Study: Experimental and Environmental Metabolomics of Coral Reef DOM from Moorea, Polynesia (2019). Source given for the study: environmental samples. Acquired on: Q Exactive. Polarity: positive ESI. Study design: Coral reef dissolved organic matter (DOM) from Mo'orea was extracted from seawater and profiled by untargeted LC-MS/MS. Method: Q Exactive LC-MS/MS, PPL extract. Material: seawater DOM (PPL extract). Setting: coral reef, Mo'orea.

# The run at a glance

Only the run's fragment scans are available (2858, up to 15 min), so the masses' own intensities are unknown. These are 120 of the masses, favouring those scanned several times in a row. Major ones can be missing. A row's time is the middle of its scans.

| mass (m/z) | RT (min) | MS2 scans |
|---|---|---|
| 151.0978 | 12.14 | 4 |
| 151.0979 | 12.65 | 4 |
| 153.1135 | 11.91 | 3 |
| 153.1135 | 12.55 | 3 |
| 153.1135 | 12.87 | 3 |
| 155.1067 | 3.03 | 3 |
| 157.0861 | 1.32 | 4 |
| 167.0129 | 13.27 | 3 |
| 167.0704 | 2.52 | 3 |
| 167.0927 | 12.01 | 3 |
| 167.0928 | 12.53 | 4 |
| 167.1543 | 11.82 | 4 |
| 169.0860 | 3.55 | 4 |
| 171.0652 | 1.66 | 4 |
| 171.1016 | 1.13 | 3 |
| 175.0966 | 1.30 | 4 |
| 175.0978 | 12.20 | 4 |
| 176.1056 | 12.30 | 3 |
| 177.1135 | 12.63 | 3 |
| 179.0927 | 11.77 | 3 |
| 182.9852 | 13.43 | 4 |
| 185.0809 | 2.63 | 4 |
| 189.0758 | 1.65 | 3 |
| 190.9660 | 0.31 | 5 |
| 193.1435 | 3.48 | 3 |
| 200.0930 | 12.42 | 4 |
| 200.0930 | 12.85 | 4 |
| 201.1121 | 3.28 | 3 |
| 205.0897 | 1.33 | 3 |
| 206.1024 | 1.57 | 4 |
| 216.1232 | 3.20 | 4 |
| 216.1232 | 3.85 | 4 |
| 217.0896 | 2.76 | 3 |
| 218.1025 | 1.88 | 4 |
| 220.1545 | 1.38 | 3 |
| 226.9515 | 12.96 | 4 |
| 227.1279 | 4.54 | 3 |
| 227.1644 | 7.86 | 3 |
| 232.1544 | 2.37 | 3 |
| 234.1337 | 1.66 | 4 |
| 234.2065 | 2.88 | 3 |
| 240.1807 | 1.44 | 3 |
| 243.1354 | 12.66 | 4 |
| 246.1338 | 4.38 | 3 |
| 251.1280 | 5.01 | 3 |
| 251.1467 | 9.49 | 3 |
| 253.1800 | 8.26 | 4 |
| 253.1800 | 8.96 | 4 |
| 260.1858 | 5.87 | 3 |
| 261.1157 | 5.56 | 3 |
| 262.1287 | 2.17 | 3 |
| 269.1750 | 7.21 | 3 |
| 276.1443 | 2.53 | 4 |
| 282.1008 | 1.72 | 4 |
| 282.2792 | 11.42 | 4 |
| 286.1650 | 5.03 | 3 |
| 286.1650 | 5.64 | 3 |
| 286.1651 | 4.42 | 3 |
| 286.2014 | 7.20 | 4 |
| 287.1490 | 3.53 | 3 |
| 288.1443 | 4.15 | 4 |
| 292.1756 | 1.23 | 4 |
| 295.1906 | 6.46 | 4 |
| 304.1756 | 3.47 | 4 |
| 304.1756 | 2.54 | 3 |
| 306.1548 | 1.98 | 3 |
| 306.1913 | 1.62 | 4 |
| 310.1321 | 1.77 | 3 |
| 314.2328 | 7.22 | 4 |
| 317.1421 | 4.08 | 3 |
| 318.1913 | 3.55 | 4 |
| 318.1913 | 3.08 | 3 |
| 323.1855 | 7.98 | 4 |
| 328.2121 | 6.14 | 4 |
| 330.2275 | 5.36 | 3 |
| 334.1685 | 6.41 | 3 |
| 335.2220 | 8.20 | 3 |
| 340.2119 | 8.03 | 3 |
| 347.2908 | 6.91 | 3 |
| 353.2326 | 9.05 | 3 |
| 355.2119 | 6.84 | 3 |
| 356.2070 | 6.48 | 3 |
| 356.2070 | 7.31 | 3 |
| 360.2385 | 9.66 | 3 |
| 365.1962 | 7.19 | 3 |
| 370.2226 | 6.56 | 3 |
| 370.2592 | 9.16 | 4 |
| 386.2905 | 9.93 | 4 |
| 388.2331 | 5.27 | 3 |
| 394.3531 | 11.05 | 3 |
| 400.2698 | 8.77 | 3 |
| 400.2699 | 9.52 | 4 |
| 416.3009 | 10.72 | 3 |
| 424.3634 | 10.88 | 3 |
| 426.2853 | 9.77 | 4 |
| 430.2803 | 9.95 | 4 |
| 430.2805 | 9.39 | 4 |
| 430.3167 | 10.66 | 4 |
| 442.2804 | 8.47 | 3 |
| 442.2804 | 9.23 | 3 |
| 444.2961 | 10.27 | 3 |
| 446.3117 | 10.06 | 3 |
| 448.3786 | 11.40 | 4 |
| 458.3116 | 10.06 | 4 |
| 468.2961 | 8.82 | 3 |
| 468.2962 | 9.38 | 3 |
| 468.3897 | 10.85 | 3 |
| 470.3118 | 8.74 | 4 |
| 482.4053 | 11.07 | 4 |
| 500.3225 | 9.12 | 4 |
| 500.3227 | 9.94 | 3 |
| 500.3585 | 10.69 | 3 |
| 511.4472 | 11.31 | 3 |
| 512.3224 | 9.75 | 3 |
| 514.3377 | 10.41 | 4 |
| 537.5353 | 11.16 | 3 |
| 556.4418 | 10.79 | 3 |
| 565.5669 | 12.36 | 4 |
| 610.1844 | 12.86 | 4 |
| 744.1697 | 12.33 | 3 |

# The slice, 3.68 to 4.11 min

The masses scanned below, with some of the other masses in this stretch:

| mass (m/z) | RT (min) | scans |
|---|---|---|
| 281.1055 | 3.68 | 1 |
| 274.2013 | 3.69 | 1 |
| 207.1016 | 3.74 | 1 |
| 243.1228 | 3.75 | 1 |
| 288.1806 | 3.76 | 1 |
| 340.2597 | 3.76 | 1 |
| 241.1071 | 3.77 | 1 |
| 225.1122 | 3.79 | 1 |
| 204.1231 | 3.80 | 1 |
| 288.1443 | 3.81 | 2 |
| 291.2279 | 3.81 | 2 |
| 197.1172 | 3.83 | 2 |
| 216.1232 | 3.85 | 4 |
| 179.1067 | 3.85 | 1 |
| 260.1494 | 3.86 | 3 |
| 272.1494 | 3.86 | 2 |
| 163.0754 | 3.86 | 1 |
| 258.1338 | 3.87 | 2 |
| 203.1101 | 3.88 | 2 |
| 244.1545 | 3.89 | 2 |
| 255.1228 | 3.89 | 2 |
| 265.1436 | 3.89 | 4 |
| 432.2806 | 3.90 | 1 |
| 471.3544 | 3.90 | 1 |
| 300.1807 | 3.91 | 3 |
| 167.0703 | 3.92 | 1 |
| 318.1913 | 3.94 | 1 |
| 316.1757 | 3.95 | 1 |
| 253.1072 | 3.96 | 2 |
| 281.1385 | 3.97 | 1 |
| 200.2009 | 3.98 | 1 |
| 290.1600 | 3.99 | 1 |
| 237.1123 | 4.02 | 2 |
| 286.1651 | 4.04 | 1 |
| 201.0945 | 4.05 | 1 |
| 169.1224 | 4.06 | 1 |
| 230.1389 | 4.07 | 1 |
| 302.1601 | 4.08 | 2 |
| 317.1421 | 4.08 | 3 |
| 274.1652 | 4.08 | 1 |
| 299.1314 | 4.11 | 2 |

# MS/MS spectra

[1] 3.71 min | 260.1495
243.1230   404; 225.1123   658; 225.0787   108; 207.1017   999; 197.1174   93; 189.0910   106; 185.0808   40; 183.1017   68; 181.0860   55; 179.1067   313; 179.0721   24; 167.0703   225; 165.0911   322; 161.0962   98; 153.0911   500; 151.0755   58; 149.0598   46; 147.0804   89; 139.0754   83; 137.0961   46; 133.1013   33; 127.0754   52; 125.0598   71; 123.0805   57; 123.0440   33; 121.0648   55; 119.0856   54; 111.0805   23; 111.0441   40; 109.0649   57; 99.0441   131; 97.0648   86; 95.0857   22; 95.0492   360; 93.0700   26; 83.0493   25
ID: Ion C12H22NO5+, likely [M+NH4]+ of C12H18O5; structure open.
Assigned peaks: 95.0492 C6H7O+; 97.0648 C6H9O+; 99.0441 C5H7O2+; 109.0649 C7H9O+; 111.0441 C6H7O2+; 119.0856 C9H11+; 121.0648 C8H9O+; 127.0754 C7H11O2+; 137.0961 C9H13O+; 147.0804 C10H11O+; 149.0598 C9H9O2+; 151.0755 C9H11O2+; 161.0962 C11H13O+; 167.0703 C9H11O3+; 179.1067 C11H15O2+; 181.0860 C10H13O3+; 183.1017 C10H15O3+ loss of C2H7NO2; 189.0910 C12H13O2+; 197.1174 C11H17O3+ loss of CH5NO2; 207.1017 C12H15O3+ loss of 2 H2O + NH3; 225.1123 C12H17O4+ loss of H2O + NH3; 243.1230 C12H19O5+ loss of NH3
Ranked candidates for C12H18O5 [M+NH4]+: 5,8,11-Trioxododecanoic acid, CC(=O)CCC(=O)CCC(=O)CCCC(=O)O, p=0.14; none of these, p=0.86

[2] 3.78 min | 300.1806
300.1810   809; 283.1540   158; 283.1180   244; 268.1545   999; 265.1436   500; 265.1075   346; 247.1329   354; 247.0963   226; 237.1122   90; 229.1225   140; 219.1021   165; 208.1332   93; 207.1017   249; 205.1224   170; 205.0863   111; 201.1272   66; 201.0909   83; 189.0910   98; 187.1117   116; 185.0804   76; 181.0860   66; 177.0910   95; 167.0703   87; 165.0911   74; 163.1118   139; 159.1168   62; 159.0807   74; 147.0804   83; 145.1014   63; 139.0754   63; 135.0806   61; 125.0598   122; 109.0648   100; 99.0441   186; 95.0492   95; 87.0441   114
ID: Ion formula C15H26NO5+; adduct and structure open.
Assigned peaks: 87.0441 C4H7O2+; 95.0492 C6H7O+; 99.0441 C5H7O2+; 109.0648 C7H9O+; 145.1014 C11H13+; 147.0804 C10H11O+; 159.0807 C11H11O+; 159.1168 C12H15+; 163.1118 C11H15O+; 167.0703 C9H11O3+; 181.0860 C10H13O3+; 185.0804 C9H13O4+; 187.1117 C13H15O+; 189.0910 C12H13O2+; 201.0909 C13H13O2+; 201.1272 C14H17O+; 205.0863 C12H13O3+; 205.1224 C13H17O2+; 207.1017 C12H15O3+; 208.1332 C12H18NO2+ loss of C3H8O3; 219.1021 C13H15O3+; 229.1225 C15H17O2+; 237.1122 C13H17O4+; 247.1329 C15H19O3+ loss of 2 H2O + NH3; 265.1436 C15H21O4+ loss of H2O + NH3; 268.1545 C14H22NO4+ loss of CH4O; 283.1540 C15H23O5+ loss of NH3; 300.1810 C15H26NO5+ (precursor)

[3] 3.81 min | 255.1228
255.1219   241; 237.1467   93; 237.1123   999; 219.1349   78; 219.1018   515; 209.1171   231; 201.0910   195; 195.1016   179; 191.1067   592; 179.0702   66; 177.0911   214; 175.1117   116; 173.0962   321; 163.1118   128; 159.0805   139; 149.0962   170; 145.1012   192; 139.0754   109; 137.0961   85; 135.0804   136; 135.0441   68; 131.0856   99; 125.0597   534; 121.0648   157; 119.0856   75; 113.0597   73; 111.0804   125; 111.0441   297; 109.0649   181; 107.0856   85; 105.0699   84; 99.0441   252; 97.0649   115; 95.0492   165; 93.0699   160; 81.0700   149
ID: Ion formula C13H19O5+; adduct and structure open.
Assigned peaks: 81.0700 C6H9+; 93.0699 C7H9+; 95.0492 C6H7O+; 97.0649 C6H9O+; 99.0441 C5H7O2+; 105.0699 C8H9+; 107.0856 C8H11+; 109.0649 C7H9O+; 111.0441 C6H7O2+; 111.0804 C7H11O+; 113.0597 C6H9O2+; 119.0856 C9H11+; 121.0648 C8H9O+; 131.0856 C10H11+; 135.0441 C8H7O2+; 137.0961 C9H13O+; 145.1012 C11H13+; 159.0805 C11H11O+; 163.1118 C11H15O+ loss of C2H4O4; 173.0962 C12H13O+; 175.1117 C12H15O+ loss of CH4O4; 177.0911 C11H13O2+ loss of C2H6O3; 179.0702 C10H11O3+ loss of C3H8O2; 191.1067 C12H15O2+ loss of CH2O2 + H2O; 195.1016 C11H15O3+ loss of C2H4O2; 201.0910 C13H13O2+ loss of 3 H2O; 209.1171 C12H17O3+ loss of CH2O2; 219.1018 C13H15O3+ loss of 2 H2O; 237.1123 C13H17O4+ loss of H2O; 255.1219 C13H19O5+ (precursor)

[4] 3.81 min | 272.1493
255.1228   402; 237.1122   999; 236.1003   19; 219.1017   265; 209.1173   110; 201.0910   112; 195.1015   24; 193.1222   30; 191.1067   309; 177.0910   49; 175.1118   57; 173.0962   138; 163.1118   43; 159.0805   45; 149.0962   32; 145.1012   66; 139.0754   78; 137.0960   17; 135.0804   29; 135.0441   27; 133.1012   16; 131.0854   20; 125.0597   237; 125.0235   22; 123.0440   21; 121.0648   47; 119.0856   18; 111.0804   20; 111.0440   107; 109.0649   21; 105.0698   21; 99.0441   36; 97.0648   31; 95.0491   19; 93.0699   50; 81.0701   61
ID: Ion C13H22NO5+, likely [M+NH4]+ of C13H18O5; structure open.
Assigned peaks: 81.0701 C6H9+; 93.0699 C7H9+; 111.0440 C6H7O2+; 121.0648 C8H9O+; 145.1012 C11H13+; 159.0805 C11H11O+; 163.1118 C11H15O+; 173.0962 C12H13O+; 175.1118 C12H15O+; 177.0910 C11H13O2+; 191.1067 C12H15O2+; 201.0910 C13H13O2+; 209.1173 C12H17O3+ loss of CH5NO2; 219.1017 C13H15O3+ loss of 2 H2O + NH3; 237.1122 C13H17O4+ loss of H2O + NH3; 255.1228 C13H19O5+ loss of NH3

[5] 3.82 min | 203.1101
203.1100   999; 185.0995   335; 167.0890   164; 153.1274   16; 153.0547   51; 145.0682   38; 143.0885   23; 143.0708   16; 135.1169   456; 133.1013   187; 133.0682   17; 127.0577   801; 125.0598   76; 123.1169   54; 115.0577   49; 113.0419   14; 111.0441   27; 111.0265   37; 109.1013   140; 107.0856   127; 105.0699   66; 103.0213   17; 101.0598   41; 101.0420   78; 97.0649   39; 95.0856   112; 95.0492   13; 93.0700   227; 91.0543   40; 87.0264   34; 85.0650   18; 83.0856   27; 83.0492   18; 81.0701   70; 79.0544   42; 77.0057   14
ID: Ion formula C10H19O2S+; adduct and structure open.
Assigned peaks: 79.0544 C6H7+; 81.0701 C6H9+; 87.0264 C4H7S+; 91.0543 C7H7+; 93.0700 C7H9+; 95.0856 C7H11+; 97.0649 C6H9O+; 101.0420 C5H9S+; 101.0598 C5H9O2+; 105.0699 C8H9+; 107.0856 C8H11+; 109.1013 C8H13+ loss of C2H6O2S; 111.0265 C6H7S+; 115.0577 C6H11S+ loss of C4H8O2; 123.1169 C9H15+ loss of CH4O2S; 127.0577 C7H11S+ loss of C3H8O2; 135.1169 C10H15+; 145.0682 C7H13OS+ loss of C3H6O; 167.0890 C10H15S+ loss of 2 H2O; 185.0995 C10H17OS+ loss of H2O; 203.1100 C10H19O2S+ (precursor)

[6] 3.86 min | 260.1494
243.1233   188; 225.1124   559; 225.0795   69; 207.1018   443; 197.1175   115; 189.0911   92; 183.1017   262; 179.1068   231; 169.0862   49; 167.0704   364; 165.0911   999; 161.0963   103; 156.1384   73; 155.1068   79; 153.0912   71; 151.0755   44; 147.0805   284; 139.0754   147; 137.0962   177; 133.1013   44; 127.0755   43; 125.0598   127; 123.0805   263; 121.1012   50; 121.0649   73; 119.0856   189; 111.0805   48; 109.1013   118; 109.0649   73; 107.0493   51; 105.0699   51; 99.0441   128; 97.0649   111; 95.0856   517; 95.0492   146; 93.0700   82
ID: Ion formula C12H22NO5+; adduct and structure open.
Assigned peaks: 93.0700 C7H9+; 95.0492 C6H7O+; 95.0856 C7H11+; 97.0649 C6H9O+; 99.0441 C5H7O2+; 105.0699 C8H9+; 107.0493 C7H7O+; 109.0649 C7H9O+; 109.1013 C8H13+; 111.0805 C7H11O+; 119.0856 C9H11+; 121.0649 C8H9O+; 127.0755 C7H11O2+; 137.0962 C9H13O+; 147.0805 C10H11O+; 151.0755 C9H11O2+; 155.1068 C9H15O2+; 156.1384 C9H18NO+; 161.0963 C11H13O+; 167.0704 C9H11O3+; 169.0862 C9H13O3+ loss of C3H9NO2; 179.1068 C11H15O2+; 183.1017 C10H15O3+ loss of C2H7NO2; 189.0911 C12H13O2+; 197.1175 C11H17O3+ loss of CH5NO2; 207.1018 C12H15O3+ loss of 2 H2O + NH3; 225.1124 C12H17O4+ loss of H2O + NH3; 243.1233 C12H19O5+ loss of NH3

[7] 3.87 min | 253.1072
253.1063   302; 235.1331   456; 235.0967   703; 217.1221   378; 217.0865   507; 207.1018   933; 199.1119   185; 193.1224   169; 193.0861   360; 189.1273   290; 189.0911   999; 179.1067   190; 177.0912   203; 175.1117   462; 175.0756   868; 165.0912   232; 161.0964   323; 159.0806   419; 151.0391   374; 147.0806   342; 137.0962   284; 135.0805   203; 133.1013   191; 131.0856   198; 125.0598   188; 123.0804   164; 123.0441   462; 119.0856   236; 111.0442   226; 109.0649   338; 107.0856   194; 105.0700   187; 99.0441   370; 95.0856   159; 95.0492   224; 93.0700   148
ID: Ion formula C13H17O5+; adduct and structure open.
Assigned peaks: 93.0700 C7H9+; 95.0492 C6H7O+; 95.0856 C7H11+; 99.0441 C5H7O2+; 105.0700 C8H9+; 107.0856 C8H11+; 109.0649 C7H9O+; 111.0442 C6H7O2+; 119.0856 C9H11+; 123.0441 C7H7O2+; 131.0856 C10H11+; 137.0962 C9H13O+; 147.0806 C10H11O+; 151.0391 C8H7O3+; 159.0806 C11H11O+ loss of C2H6O4; 161.0964 C11H13O+ loss of C2H4O4; 175.0756 C11H11O2+ loss of C2H6O3; 175.1117 C12H15O+ loss of CH2O4; 177.0912 C11H13O2+ loss of C2H4O3; 179.1067 C11H15O2+ loss of C2H2O3; 189.0911 C12H13O2+ loss of CH2O2 + H2O; 193.0861 C11H13O3+ loss of C2H4O2; 207.1018 C12H15O3+ loss of CH2O2; 217.0865 C13H13O3+ loss of 2 H2O; 235.0967 C13H15O4+ loss of H2O; 253.1063 C13H17O5+ (precursor)

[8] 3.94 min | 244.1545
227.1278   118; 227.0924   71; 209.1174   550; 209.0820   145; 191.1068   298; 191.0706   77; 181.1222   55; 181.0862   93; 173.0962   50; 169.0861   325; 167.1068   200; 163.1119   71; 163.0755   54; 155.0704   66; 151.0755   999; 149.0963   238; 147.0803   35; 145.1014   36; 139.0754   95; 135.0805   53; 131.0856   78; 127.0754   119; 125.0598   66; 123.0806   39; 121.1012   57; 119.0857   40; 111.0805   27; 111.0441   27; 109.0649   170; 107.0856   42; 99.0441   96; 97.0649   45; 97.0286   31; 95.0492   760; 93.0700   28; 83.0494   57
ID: Ion formula C12H22NO4+; adduct and structure open.
Assigned peaks: 83.0494 C5H7O+; 95.0492 C6H7O+; 97.0649 C6H9O+; 99.0441 C5H7O2+; 107.0856 C8H11+; 109.0649 C7H9O+; 127.0754 C7H11O2+; 131.0856 C10H11+; 151.0755 C9H11O2+; 155.0704 C8H11O3+ loss of C4H11NO; 163.0755 C10H11O2+; 163.1119 C11H15O+; 167.1068 C10H15O2+ loss of C2H7NO2; 169.0861 C9H13O3+ loss of C3H9NO; 173.0962 C12H13O+; 181.0862 C10H13O3+; 181.1222 C11H17O2+ loss of CH5NO2; 191.1068 C12H15O2+ loss of 2 H2O + NH3; 209.1174 C12H17O3+ loss of H2O + NH3; 227.1278 C12H19O4+ loss of NH3

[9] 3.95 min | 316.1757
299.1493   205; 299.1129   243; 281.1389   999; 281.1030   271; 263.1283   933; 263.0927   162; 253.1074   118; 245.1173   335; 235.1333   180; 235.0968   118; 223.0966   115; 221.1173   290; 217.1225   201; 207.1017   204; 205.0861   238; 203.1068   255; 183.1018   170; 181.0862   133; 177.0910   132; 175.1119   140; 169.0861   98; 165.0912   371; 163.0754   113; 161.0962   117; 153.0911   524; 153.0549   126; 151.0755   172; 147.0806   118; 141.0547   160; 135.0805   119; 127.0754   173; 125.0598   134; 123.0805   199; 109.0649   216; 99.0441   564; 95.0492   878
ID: Ion C15H26NO6+, likely [M+NH4]+ of C15H22O6; structure open.
Assigned peaks: 95.0492 C6H7O+; 99.0441 C5H7O2+; 109.0649 C7H9O+; 127.0754 C7H11O2+; 141.0547 C7H9O3+; 147.0806 C10H11O+; 151.0755 C9H11O2+; 153.0549 C8H9O3+; 161.0962 C11H13O+; 163.0754 C10H11O2+; 169.0861 C9H13O3+; 175.1119 C12H15O+; 181.0862 C10H13O3+; 183.1018 C10H15O3+; 203.1068 C13H15O2+; 205.0861 C12H13O3+; 207.1017 C12H15O3+; 217.1225 C14H17O2+; 221.1173 C13H17O3+; 223.0966 C12H15O4+; 235.0968 C13H15O4+; 235.1333 C14H19O3+; 245.1173 C15H17O3+; 253.1074 C13H17O5+; 263.1283 C15H19O4+ loss of 2 H2O + NH3; 281.1389 C15H21O5+ loss of H2O + NH3; 299.1493 C15H23O6+ loss of NH3

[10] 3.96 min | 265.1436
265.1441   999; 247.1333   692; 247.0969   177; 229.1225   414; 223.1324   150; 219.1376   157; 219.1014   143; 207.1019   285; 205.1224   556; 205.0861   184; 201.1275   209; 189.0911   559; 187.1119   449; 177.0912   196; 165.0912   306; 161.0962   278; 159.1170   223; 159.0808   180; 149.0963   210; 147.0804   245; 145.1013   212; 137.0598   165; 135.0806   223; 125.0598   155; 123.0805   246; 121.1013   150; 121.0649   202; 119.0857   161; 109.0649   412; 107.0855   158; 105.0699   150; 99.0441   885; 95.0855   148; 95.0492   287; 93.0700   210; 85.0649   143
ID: Ion formula C15H21O4+; adduct and structure open.
Assigned peaks: 85.0649 C5H9O+; 93.0700 C7H9+; 95.0492 C6H7O+; 95.0855 C7H11+; 99.0441 C5H7O2+; 105.0699 C8H9+; 107.0855 C8H11+; 109.0649 C7H9O+; 119.0857 C9H11+; 121.0649 C8H9O+; 137.0598 C8H9O2+; 145.1013 C11H13+; 147.0804 C10H11O+; 159.0808 C11H11O+; 159.1170 C12H15+; 161.0962 C11H13O+; 177.0912 C11H13O2+ loss of C4H8O2; 187.1119 C13H15O+ loss of C2H6O3; 189.0911 C12H13O2+ loss of C3H8O2; 201.1275 C14H17O+ loss of CH2O2 + H2O; 205.0861 C12H13O3+ loss of C3H8O; 205.1224 C13H17O2+ loss of C2H4O2; 207.1019 C12H15O3+ loss of C3H6O; 219.1014 C13H15O3+ loss of C2H6O; 219.1376 C14H19O2+ loss of CH2O2; 223.1324 C13H19O3+ loss of C2H2O; 229.1225 C15H17O2+ loss of 2 H2O; 247.1333 C15H19O3+ loss of H2O; 265.1441 C15H21O4+ (precursor)

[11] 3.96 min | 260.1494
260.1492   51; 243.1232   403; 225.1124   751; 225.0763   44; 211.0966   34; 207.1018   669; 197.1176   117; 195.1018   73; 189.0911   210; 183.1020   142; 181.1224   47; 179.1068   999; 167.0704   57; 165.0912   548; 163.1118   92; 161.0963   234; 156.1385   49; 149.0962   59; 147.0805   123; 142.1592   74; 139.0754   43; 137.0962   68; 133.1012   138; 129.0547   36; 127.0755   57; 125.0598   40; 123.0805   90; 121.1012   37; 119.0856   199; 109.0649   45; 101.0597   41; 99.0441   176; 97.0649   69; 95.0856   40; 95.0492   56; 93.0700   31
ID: Ion formula C12H22NO5+; adduct and structure open.
Assigned peaks: 95.0492 C6H7O+; 95.0856 C7H11+; 97.0649 C6H9O+; 99.0441 C5H7O2+; 101.0597 C5H9O2+; 109.0649 C7H9O+; 119.0856 C9H11+; 127.0755 C7H11O2+; 137.0962 C9H13O+; 147.0805 C10H11O+; 156.1385 C9H18NO+; 161.0963 C11H13O+; 163.1118 C11H15O+; 167.0704 C9H11O3+; 179.1068 C11H15O2+; 181.1224 C11H17O2+ loss of CH5NO3; 183.1020 C10H15O3+ loss of C2H7NO2; 189.0911 C12H13O2+; 195.1018 C11H15O3+; 197.1176 C11H17O3+ loss of CH5NO2; 207.1018 C12H15O3+ loss of 2 H2O + NH3; 225.1124 C12H17O4+ loss of H2O + NH3; 243.1232 C12H19O5+ loss of NH3; 260.1492 C12H22NO5+ (precursor)

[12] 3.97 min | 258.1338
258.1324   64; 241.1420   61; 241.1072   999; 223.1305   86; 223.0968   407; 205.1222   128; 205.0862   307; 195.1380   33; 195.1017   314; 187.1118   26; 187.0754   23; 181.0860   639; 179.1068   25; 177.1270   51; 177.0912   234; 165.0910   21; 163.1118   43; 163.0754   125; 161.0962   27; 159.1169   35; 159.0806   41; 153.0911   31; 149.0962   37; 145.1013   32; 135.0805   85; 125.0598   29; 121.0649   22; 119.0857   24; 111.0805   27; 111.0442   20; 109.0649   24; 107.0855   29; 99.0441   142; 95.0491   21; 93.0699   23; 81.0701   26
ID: Ion formula C12H20NO5+; adduct and structure open.
Assigned peaks: 99.0441 C5H7O2+; 159.0806 C11H11O+; 163.0754 C10H11O2+; 163.1118 C11H15O+ loss of CH5NO4; 177.0912 C11H13O2+; 181.0860 C10H13O3+ loss of C2H7NO2; 195.1017 C11H15O3+ loss of CH5NO2; 205.0862 C12H13O3+ loss of 2 H2O + NH3; 223.0968 C12H15O4+ loss of H2O + NH3; 241.1072 C12H17O5+ loss of NH3; 258.1324 C12H20NO5+ (precursor)

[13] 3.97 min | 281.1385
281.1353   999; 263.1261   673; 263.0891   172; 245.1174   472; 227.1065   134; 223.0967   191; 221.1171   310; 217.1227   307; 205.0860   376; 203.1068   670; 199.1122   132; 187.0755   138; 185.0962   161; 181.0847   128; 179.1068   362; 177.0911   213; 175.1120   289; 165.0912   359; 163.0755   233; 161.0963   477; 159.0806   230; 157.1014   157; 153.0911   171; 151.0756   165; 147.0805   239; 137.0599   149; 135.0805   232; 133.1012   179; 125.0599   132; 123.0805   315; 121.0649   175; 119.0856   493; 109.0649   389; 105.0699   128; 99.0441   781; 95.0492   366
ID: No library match. Formula: undetermined. Precursor loses 2 H2O to 245.1174, C2H4O2 to 221.1171, CH2O2 + H2O to 217.1227, C6H10O5 to 119.0856. Fragments with one fitting formula: 157.1014 C12H13+, 151.0756 C9H11O2+, 137.0599 C8H9O2+, 121.0649 C8H9O+, 119.0856 C9H11+, 109.0649 C7H9O+, 105.0699 C8H9+, 99.0441 C5H7O2+, 95.0492 C6H7O+.

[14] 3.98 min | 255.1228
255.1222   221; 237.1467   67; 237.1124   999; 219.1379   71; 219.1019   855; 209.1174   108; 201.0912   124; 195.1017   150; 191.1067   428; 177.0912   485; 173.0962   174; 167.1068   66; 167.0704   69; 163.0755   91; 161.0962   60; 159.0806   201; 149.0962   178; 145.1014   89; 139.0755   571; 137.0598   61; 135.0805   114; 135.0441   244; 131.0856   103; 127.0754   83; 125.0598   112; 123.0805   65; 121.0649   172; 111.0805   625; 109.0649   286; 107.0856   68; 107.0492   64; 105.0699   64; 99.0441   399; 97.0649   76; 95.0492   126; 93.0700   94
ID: Appears at about the same time as scan 4, and together they fit one molecule, C13H18O5, as [M+NH4]+ there and [M+H]+ here. The ion is then C13H19O5+.
Assigned peaks: 93.0700 C7H9+; 95.0492 C6H7O+; 97.0649 C6H9O+; 99.0441 C5H7O2+; 105.0699 C8H9+; 107.0492 C7H7O+; 107.0856 C8H11+; 109.0649 C7H9O+; 111.0805 C7H11O+; 121.0649 C8H9O+; 127.0754 C7H11O2+; 131.0856 C10H11+; 135.0441 C8H7O2+; 137.0598 C8H9O2+; 145.1014 C11H13+; 159.0806 C11H11O+; 161.0962 C11H13O+ loss of C2H6O4; 163.0755 C10H11O2+ loss of C3H8O3; 167.0704 C9H11O3+ loss of C4H8O2; 167.1068 C10H15O2+ loss of C3H4O3; 173.0962 C12H13O+; 177.0912 C11H13O2+ loss of C2H6O3; 191.1067 C12H15O2+ loss of CH2O2 + H2O; 195.1017 C11H15O3+ loss of C2H4O2; 201.0912 C13H13O2+ loss of 3 H2O; 209.1174 C12H17O3+ loss of CH2O2; 219.1019 C13H15O3+ loss of 2 H2O; 237.1124 C13H17O4+ loss of H2O; 255.1222 C13H19O5+ (precursor)

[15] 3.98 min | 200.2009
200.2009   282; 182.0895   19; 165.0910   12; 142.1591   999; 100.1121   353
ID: Ion C12H26NO+, likely [M+H]+ of C12H25NO; structure open.
Assigned peaks: 100.1121 C6H14N+; 142.1591 C9H20N+ loss of C3H6O; 200.2009 C12H26NO+ (precursor)
Ranked candidates for C12H25NO [M+H]+: 4-(dibutylamino)butan-2-one, CCCCN(CCCC)CCC(C)=O, p=0.39; none of these, p=0.61

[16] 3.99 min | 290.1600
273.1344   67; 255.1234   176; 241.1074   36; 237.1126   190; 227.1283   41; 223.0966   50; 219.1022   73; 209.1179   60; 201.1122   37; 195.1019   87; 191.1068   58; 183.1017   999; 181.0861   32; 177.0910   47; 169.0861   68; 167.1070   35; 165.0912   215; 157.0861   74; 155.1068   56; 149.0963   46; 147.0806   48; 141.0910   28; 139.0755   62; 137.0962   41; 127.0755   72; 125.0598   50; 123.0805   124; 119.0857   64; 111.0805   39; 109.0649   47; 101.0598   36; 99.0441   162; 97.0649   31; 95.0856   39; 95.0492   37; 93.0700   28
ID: Ion formula C13H24NO6+; adduct and structure open.
Assigned peaks: 99.0441 C5H7O2+; 109.0649 C7H9O+; 119.0857 C9H11+; 127.0755 C7H11O2+; 137.0962 C9H13O+; 147.0806 C10H11O+; 155.1068 C9H15O2+; 157.0861 C8H13O3+; 169.0861 C9H13O3+; 177.0910 C11H13O2+; 183.1017 C10H15O3+; 191.1068 C12H15O2+; 195.1019 C11H15O3+; 209.1179 C12H17O3+; 219.1022 C13H15O3+; 223.0966 C12H15O4+; 227.1283 C12H19O4+ loss of CH5NO2; 237.1126 C13H17O4+ loss of 2 H2O + NH3; 255.1234 C13H19O5+ loss of H2O + NH3; 273.1344 C13H21O6+ loss of NH3

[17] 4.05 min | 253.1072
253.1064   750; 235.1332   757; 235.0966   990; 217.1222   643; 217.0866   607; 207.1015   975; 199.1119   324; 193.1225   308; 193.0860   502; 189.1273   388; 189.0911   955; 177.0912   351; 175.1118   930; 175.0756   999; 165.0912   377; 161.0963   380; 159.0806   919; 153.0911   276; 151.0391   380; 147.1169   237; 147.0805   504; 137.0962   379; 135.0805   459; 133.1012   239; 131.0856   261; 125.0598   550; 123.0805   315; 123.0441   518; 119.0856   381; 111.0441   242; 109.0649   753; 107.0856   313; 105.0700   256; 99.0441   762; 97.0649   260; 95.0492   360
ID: Ion formula C13H17O5+; adduct and structure open.
Assigned peaks: 95.0492 C6H7O+; 97.0649 C6H9O+; 99.0441 C5H7O2+; 105.0700 C8H9+; 107.0856 C8H11+; 109.0649 C7H9O+; 111.0441 C6H7O2+; 119.0856 C9H11+; 123.0441 C7H7O2+; 131.0856 C10H11+; 137.0962 C9H13O+; 147.0805 C10H11O+; 147.1169 C11H15+; 151.0391 C8H7O3+; 159.0806 C11H11O+ loss of C2H6O4; 161.0963 C11H13O+ loss of C2H4O4; 175.0756 C11H11O2+ loss of C2H6O3; 175.1118 C12H15O+ loss of CH2O4; 177.0912 C11H13O2+ loss of C2H4O3; 189.0911 C12H13O2+ loss of CH2O2 + H2O; 193.0860 C11H13O3+ loss of C2H4O2; 207.1015 C12H15O3+ loss of CH2O2; 217.0866 C13H13O3+ loss of 2 H2O; 235.0966 C13H15O4+ loss of H2O; 253.1064 C13H17O5+ (precursor)

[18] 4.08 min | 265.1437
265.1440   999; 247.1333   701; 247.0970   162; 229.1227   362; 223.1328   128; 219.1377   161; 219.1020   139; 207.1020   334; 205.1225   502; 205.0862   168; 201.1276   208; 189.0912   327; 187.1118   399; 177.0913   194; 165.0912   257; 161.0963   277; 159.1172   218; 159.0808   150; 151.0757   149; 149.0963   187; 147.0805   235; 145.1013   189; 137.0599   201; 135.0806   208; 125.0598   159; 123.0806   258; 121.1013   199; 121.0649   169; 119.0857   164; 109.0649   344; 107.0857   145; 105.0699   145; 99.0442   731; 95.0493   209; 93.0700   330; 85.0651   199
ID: Ion formula C15H21O4+; adduct and structure open.
Assigned peaks: 85.0651 C5H9O+; 93.0700 C7H9+; 95.0493 C6H7O+; 99.0442 C5H7O2+; 105.0699 C8H9+; 107.0857 C8H11+; 109.0649 C7H9O+; 119.0857 C9H11+; 121.0649 C8H9O+; 137.0599 C8H9O2+; 145.1013 C11H13+; 147.0805 C10H11O+; 151.0757 C9H11O2+; 159.0808 C11H11O+; 159.1172 C12H15+; 161.0963 C11H13O+; 177.0913 C11H13O2+ loss of C4H8O2; 187.1118 C13H15O+ loss of C2H6O3; 189.0912 C12H13O2+ loss of C3H8O2; 201.1276 C14H17O+ loss of CH2O2 + H2O; 205.0862 C12H13O3+ loss of C3H8O; 205.1225 C13H17O2+ loss of C2H4O2; 207.1020 C12H15O3+ loss of C3H6O; 219.1020 C13H15O3+ loss of C2H6O; 219.1377 C14H19O2+ loss of CH2O2; 223.1328 C13H19O3+ loss of C2H2O; 229.1227 C15H17O2+ loss of 2 H2O; 247.1333 C15H19O3+ loss of H2O; 265.1440 C15H21O4+ (precursor)

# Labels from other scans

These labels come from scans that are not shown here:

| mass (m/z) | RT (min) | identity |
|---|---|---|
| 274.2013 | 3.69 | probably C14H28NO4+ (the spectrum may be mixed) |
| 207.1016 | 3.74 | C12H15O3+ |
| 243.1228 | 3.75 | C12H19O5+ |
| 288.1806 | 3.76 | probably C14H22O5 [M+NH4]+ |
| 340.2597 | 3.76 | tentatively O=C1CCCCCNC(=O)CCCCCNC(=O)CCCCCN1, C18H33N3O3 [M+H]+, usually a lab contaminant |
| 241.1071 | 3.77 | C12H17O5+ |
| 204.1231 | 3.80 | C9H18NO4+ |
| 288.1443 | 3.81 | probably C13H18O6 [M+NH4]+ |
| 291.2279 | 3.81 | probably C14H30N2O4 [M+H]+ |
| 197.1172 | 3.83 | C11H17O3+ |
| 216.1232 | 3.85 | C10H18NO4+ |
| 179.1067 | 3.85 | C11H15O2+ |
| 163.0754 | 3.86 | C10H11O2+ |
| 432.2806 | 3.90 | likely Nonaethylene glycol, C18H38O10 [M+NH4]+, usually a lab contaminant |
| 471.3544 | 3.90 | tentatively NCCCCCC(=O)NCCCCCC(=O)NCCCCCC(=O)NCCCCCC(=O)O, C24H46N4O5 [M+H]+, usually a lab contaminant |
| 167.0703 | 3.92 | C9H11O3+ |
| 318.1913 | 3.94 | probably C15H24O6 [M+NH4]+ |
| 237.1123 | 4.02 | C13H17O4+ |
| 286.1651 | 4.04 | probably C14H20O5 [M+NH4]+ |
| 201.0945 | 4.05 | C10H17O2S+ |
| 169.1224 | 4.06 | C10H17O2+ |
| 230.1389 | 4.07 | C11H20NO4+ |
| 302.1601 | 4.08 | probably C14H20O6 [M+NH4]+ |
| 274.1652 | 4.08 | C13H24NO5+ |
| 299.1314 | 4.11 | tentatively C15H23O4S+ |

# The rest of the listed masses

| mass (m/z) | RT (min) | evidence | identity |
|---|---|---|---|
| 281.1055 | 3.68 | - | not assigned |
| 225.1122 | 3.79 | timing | probably [M+H-H2O]+ of the molecule that gives 260.1494 (C12H18O5) |
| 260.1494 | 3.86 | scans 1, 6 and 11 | probably C12H18O5 [M+NH4]+ |
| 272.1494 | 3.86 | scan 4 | probably C13H18O5 [M+NH4]+ |
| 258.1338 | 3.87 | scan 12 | C12H20NO5+ |
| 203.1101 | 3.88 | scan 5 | C10H19O2S+ |
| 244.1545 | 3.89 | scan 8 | C12H22NO4+ |
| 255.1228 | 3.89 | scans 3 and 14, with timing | probably [M+H]+ of the molecule that gives 272.1494 (C13H18O5) |
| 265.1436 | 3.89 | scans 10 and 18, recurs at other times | C15H21O4+ (perhaps background, or a peak's tail) |
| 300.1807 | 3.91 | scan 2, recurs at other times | C15H26NO5+ (perhaps background, or a peak's tail) |
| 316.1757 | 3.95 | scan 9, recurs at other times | probably C15H22O6 [M+NH4]+ (perhaps background, or a peak's tail) |
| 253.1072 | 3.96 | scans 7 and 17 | C13H17O5+ |
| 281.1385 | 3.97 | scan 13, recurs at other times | not assigned (perhaps background, or a peak's tail) |
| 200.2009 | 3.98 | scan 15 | probably C12H25NO [M+H]+ |
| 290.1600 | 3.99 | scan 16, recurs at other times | C13H24NO6+ (perhaps background, or a peak's tail) |
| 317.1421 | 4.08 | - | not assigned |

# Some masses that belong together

- At 3.86 min, 2 masses probably come from one molecule, C12H18O5: 260.1494 [M+NH4]+ and 225.1122 [M+H-H2O]+.
- At 3.86 min, 2 masses probably come from one molecule, C13H18O5: 272.1494 [M+NH4]+ and 255.1228 [M+H]+.